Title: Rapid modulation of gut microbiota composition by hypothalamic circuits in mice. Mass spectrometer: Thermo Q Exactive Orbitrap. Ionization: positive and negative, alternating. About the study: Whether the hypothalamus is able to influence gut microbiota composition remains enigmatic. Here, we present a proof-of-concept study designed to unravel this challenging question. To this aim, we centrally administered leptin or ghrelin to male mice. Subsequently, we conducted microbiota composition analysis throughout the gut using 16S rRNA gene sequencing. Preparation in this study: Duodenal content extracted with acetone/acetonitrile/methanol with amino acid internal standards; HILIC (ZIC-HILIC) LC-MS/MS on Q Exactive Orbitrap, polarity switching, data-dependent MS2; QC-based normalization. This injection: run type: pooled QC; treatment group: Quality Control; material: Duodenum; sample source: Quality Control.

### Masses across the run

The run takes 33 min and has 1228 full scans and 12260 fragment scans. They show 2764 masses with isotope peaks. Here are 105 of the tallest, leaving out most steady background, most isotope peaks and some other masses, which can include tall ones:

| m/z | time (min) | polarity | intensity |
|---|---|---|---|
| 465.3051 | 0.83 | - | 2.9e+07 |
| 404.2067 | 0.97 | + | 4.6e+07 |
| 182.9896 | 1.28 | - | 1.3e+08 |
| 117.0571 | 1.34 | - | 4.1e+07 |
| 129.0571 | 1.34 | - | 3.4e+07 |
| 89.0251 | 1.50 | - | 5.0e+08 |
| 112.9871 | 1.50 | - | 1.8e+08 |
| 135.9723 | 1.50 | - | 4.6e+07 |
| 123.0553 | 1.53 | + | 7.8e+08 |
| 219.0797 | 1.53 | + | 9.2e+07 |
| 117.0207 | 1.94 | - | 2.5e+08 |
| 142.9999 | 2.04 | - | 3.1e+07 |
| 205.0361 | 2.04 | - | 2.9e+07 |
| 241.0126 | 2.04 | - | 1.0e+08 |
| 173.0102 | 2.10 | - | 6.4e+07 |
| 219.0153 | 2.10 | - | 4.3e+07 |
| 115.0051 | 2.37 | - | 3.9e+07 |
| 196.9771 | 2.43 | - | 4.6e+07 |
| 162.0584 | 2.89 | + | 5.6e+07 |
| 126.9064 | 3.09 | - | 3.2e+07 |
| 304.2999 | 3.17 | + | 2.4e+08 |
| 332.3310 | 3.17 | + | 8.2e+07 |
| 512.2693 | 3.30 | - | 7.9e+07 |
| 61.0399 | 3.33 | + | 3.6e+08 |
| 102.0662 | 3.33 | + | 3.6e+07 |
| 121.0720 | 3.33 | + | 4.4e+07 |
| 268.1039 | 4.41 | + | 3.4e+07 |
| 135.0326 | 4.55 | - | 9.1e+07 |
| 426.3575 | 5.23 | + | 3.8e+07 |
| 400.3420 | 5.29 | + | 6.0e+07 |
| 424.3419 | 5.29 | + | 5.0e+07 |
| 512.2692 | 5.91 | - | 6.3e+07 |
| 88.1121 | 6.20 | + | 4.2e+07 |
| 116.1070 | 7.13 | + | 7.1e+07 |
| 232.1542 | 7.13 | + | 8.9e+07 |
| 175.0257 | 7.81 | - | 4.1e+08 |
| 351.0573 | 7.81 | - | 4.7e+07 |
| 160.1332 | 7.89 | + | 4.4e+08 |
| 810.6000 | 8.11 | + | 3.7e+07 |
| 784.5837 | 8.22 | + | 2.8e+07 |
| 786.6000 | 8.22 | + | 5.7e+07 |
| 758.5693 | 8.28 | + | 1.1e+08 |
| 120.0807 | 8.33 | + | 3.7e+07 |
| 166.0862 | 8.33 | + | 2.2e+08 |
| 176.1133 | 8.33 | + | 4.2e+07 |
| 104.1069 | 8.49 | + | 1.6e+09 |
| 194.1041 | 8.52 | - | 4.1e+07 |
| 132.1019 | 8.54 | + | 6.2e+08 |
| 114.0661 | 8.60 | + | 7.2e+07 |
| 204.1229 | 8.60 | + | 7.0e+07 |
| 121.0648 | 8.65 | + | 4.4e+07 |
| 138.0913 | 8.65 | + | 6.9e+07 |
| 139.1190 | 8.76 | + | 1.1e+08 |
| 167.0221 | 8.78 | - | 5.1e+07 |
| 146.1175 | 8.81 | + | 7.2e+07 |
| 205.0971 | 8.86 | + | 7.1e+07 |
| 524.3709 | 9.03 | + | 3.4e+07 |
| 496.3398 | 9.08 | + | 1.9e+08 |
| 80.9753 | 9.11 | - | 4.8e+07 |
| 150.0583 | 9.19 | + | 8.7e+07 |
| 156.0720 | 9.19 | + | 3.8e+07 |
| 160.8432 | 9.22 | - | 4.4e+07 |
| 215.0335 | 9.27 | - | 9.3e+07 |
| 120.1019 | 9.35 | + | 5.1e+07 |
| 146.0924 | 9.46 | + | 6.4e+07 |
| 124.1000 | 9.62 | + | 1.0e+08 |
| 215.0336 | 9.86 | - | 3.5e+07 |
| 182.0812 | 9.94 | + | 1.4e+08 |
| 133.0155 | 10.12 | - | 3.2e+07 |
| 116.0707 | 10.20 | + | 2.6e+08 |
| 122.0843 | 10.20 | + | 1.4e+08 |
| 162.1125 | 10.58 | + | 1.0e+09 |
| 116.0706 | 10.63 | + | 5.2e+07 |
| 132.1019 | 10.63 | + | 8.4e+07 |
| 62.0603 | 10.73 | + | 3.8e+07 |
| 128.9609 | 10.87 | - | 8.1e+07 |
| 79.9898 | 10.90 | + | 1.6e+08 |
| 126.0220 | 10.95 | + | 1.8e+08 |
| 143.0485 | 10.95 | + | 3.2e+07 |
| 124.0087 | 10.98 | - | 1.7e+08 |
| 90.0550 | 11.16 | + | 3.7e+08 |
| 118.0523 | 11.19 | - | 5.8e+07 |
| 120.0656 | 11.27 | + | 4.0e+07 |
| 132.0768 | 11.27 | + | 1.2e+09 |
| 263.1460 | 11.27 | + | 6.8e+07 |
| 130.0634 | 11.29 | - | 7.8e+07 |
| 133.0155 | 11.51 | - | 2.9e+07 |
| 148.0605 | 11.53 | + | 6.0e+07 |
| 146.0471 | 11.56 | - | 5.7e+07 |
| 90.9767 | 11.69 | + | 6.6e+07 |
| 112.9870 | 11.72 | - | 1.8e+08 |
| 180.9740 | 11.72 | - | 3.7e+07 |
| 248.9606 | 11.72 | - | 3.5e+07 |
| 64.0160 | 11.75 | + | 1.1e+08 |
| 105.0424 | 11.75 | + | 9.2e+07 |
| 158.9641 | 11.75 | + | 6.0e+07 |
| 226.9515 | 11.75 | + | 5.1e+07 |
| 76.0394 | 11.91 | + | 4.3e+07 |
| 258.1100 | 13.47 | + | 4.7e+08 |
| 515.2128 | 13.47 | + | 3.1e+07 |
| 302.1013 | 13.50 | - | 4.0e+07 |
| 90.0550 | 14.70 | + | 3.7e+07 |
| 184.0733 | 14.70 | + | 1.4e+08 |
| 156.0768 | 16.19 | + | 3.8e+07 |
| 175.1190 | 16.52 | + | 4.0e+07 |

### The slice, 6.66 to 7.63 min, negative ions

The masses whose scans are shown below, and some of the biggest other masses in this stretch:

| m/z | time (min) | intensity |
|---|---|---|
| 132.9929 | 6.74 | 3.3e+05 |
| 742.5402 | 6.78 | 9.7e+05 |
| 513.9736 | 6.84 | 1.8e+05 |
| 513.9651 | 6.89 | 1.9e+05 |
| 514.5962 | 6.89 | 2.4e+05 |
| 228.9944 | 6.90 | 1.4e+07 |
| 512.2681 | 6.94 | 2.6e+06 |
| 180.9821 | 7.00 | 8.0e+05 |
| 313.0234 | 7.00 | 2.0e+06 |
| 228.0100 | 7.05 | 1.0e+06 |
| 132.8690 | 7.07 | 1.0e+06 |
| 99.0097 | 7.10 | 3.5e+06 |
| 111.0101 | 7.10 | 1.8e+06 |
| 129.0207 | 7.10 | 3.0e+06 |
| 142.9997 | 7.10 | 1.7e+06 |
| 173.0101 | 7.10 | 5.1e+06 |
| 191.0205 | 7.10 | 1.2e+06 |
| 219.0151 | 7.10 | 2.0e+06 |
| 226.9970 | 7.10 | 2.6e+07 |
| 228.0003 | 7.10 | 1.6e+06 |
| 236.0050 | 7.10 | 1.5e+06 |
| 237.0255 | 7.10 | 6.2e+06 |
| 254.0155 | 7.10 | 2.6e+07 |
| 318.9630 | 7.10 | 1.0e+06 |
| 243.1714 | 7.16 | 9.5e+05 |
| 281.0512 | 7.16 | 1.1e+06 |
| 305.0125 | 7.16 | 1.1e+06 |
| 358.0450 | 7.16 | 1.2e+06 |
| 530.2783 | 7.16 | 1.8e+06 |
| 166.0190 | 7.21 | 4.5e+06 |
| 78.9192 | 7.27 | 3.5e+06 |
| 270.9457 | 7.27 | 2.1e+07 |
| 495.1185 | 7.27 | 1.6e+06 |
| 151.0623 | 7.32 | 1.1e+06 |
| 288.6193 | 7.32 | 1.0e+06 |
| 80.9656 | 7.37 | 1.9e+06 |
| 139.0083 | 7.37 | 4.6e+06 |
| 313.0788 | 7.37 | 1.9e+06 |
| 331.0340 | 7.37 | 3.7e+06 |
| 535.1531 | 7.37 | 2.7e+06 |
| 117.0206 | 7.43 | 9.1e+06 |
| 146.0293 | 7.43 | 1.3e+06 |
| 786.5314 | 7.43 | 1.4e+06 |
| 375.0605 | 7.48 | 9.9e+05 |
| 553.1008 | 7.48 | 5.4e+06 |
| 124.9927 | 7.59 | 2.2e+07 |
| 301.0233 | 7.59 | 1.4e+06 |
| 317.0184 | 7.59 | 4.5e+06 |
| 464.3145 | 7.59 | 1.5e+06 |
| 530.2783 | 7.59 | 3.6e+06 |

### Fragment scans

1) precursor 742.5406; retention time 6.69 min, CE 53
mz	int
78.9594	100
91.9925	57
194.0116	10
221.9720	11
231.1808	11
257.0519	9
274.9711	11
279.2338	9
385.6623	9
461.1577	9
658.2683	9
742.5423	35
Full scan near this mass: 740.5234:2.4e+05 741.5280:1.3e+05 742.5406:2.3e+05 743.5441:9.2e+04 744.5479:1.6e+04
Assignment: Ion formula probably C41H77NO8P-. This scan alone may not settle the call. (p = 0.76)

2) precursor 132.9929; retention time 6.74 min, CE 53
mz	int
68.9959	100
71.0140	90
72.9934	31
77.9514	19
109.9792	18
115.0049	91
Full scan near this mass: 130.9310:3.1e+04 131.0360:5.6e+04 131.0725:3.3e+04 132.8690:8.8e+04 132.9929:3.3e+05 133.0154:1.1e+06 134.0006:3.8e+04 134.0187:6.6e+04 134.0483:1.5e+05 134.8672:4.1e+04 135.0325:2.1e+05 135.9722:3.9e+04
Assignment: Small ions: 71.0140 C3H3O2-. No confident formula. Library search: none. The spectrum may be mixed.

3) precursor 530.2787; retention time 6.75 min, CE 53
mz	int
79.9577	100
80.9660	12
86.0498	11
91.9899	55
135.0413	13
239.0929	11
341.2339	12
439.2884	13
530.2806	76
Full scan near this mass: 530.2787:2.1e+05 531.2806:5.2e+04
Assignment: C26H44NO8S-; most likely C26H45NO8S as [M-H]-. No structure assigned. (p = 0.77) Likely class: Steroids and steroid derivatives. This scan alone may not settle the call.

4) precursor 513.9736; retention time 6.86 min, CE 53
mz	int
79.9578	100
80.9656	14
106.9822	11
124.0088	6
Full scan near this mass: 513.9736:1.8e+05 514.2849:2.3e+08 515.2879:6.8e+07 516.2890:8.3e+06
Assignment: Likely inorganic or metal-containing ion. (p = 0.80) The spectrum may be mixed.

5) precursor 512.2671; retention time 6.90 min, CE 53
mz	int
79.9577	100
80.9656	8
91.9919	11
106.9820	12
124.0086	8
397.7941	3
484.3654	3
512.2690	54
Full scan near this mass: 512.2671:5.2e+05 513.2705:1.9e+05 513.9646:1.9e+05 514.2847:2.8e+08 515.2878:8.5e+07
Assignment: Ion formula probably C26H42NO7S-. This scan alone may not settle the call. (p = 0.77)

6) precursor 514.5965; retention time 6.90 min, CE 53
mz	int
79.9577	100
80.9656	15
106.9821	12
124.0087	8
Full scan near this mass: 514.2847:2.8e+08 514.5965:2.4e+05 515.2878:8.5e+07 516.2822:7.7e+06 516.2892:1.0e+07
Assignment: Likely inorganic or metal-containing ion. (p = 0.80) The spectrum may be mixed.

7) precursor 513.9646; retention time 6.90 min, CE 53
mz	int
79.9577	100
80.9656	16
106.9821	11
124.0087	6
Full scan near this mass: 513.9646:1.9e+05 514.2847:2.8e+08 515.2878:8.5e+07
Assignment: Likely inorganic or metal-containing ion. (p = 0.80) The spectrum may be mixed.

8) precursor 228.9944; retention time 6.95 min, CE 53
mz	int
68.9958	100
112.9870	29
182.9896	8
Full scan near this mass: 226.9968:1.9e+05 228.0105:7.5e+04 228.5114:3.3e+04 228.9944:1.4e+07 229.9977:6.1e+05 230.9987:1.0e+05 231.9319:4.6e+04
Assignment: Fragments: 182.9896 C3HF6O2-, 68.9958 CF3-. Ion formula probably C4H3F6O4-. (p = 0.84)

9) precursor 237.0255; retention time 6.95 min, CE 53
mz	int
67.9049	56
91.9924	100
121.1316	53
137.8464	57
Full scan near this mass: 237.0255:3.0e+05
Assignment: Ion formula probably C7H9O9-. Another ion of the same compound would help confirm this. Much of the strong signal is not assigned to this ion.

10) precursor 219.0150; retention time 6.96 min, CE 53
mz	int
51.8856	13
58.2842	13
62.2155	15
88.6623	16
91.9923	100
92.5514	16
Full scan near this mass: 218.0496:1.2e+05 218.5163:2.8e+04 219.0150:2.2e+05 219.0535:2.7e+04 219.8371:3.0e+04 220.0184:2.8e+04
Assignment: Ion formula probably C7H7O8-. Another ion of the same compound would help confirm this. Much of the strong signal is not assigned to this ion.

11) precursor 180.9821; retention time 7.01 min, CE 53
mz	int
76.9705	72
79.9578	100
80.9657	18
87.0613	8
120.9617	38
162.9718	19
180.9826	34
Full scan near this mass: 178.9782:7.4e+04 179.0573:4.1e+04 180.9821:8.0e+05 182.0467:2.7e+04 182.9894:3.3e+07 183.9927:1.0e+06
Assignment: Likely inorganic or metal-containing ion. (p = 0.80)

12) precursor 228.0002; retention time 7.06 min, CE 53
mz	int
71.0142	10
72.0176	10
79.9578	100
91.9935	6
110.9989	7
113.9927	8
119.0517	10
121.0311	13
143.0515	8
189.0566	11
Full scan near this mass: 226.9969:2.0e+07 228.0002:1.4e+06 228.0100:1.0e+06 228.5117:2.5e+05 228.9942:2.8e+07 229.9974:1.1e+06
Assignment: Tentative formulas, best first: C5H10NO5S2- 0.31. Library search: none.

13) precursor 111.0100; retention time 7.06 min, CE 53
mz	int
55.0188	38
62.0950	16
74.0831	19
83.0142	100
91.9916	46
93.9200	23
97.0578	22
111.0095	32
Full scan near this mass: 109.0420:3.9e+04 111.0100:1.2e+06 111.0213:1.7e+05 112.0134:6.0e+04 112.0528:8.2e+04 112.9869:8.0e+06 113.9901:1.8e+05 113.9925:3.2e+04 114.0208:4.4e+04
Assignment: Precursor loses CO to 83.0142. Small ions: 83.0142 C4H3O2-, 55.0188 C3H3O-. No confident formula. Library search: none.

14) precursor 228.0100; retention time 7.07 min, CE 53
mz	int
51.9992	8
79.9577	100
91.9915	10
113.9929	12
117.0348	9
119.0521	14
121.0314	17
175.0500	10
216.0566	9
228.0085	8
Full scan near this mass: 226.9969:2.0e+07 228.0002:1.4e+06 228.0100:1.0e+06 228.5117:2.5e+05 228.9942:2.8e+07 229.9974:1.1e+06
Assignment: Likely multiply charged ion. Another ion of the same compound would help confirm this. (p = 0.90) The spectrum may be mixed.

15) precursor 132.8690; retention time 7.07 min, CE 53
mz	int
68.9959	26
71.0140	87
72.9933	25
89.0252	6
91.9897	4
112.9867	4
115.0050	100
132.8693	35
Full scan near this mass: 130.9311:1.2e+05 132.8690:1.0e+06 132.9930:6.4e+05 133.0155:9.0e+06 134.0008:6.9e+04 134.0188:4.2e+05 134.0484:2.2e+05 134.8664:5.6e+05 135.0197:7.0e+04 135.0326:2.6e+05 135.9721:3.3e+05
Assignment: No confident formula. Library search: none. The spectrum may be mixed.

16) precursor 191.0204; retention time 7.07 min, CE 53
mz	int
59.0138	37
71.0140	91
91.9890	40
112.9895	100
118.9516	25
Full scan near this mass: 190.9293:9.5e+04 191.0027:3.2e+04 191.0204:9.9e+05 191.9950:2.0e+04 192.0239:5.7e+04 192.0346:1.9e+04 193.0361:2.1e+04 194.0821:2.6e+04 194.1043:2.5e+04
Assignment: Appears at about the same time as scan 9, and the two masses fit one molecule, C6H8O7, as [M+HCOO]- there and [M-H]- here. So this ion is probably C6H7O7-.

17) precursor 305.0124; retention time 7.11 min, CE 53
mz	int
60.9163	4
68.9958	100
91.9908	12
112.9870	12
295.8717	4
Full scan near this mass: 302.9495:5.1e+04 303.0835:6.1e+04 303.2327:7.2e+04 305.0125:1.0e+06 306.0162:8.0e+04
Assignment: Elutes with scan 9, and the two masses fit one molecule, C6H8O7, as [M+HCOO]- there and [M+HCOO+HCOONa]- here. From this scan alone: C8H8F3O9-; most likely C6H8O7 as [M+CF3COO]-. No structure assigned. Another ion of the same compound would help confirm this. (p = 0.77)

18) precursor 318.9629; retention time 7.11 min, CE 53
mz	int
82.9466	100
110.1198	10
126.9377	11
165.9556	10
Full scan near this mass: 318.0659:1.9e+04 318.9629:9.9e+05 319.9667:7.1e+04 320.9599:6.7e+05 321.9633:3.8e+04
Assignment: Likely inorganic or metal-containing ion. (p = 0.65)

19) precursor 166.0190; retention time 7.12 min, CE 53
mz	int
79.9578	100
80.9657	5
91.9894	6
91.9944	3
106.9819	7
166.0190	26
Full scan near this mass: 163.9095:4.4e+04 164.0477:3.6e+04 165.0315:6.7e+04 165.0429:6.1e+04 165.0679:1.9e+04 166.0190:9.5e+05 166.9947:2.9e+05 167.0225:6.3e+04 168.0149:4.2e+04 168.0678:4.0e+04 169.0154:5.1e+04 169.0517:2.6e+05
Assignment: Likely inorganic or metal-containing ion. (p = 0.80)

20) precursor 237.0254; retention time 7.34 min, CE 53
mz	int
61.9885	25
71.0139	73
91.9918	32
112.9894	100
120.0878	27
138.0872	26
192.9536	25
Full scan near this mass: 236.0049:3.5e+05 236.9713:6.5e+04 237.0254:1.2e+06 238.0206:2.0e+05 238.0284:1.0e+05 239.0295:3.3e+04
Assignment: This mass peaks at the same time as that of scan 17, and together they fit one molecule, C6H8O7, as [M+CF3COO]- there and [M+HCOO]- here. That would make the ion C7H9O9-.

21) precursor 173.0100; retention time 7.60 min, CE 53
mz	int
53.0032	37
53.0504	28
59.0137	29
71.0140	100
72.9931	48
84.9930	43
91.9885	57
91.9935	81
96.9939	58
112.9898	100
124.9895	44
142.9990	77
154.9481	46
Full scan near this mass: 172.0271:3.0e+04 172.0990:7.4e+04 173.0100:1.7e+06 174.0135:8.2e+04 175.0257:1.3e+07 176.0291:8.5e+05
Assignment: This mass peaks at the same time as that of scan 10, and together they fit one molecule, C6H6O6, as [M+HCOO]- there and [M-H]- here. The ion is then C6H5O6-.

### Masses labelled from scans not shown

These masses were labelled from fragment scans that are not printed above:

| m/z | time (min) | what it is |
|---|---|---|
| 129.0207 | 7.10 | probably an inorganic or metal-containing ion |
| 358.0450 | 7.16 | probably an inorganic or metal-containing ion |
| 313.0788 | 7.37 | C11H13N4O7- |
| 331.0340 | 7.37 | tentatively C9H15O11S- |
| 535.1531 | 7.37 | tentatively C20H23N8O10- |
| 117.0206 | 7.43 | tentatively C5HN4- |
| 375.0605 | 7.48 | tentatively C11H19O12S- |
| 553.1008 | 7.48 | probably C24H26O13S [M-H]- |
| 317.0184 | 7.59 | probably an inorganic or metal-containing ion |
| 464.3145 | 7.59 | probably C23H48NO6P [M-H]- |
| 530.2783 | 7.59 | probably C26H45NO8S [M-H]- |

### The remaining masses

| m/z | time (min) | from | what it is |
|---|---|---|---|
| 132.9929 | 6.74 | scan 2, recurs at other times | unassigned (perhaps background, or a peak's tail) |
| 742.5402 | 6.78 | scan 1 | tentatively C41H77NO8P- |
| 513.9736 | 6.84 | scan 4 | probably an inorganic or metal-containing ion |
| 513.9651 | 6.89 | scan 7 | probably an inorganic or metal-containing ion |
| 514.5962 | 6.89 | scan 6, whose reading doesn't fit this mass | unassigned |
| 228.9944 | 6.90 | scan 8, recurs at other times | tentatively C4H3F6O4- (perhaps background, or a peak's tail) |
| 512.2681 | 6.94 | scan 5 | tentatively C26H42NO7S- |
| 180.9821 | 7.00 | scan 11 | probably an inorganic or metal-containing ion |
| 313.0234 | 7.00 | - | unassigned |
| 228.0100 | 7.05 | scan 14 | probably a multiply charged ion |
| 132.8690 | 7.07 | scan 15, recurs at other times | unassigned (perhaps background, or a peak's tail) |
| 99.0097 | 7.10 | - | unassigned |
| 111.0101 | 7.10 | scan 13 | unassigned |
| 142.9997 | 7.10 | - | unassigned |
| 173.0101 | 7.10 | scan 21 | C6H5O6- |
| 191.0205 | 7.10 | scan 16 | tentatively C6H7O7- |
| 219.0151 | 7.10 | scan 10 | tentatively C7H7O8- (the spectrum may be mixed) |
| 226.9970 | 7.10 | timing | probably [M+Cl]- of the molecule that gives 305.0125 (C6H8O7) |
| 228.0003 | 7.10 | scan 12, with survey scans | probably an isotope peak of 226.9970 |
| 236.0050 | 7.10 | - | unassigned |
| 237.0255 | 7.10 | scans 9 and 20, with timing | probably [M+HCOO]- of the molecule that gives 305.0125 (C6H8O7) |
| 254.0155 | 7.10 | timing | probably [M+NO3]- of the molecule that gives 305.0125 (C6H8O7) |
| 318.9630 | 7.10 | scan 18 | probably an inorganic or metal-containing ion |
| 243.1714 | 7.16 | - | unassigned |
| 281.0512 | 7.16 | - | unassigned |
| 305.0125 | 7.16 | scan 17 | probably C6H8O7 [M+CF3COO]- |
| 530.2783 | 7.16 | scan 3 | probably C26H45NO8S [M-H]- |
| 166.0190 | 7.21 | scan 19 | probably an inorganic or metal-containing ion |
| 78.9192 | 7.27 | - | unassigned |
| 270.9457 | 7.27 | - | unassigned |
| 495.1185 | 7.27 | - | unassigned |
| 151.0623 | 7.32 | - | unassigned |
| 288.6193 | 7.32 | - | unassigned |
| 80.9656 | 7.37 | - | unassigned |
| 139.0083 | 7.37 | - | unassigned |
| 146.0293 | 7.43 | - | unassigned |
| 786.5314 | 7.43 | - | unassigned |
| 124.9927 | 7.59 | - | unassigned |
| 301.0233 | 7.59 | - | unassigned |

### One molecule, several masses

- At 7.16 min, 4 masses probably come from one molecule, C6H8O7: 305.0125 [M+CF3COO]-, 237.0255 [M+HCOO]-, 226.9970 [M+Cl]- and 254.0155 [M+NO3]-.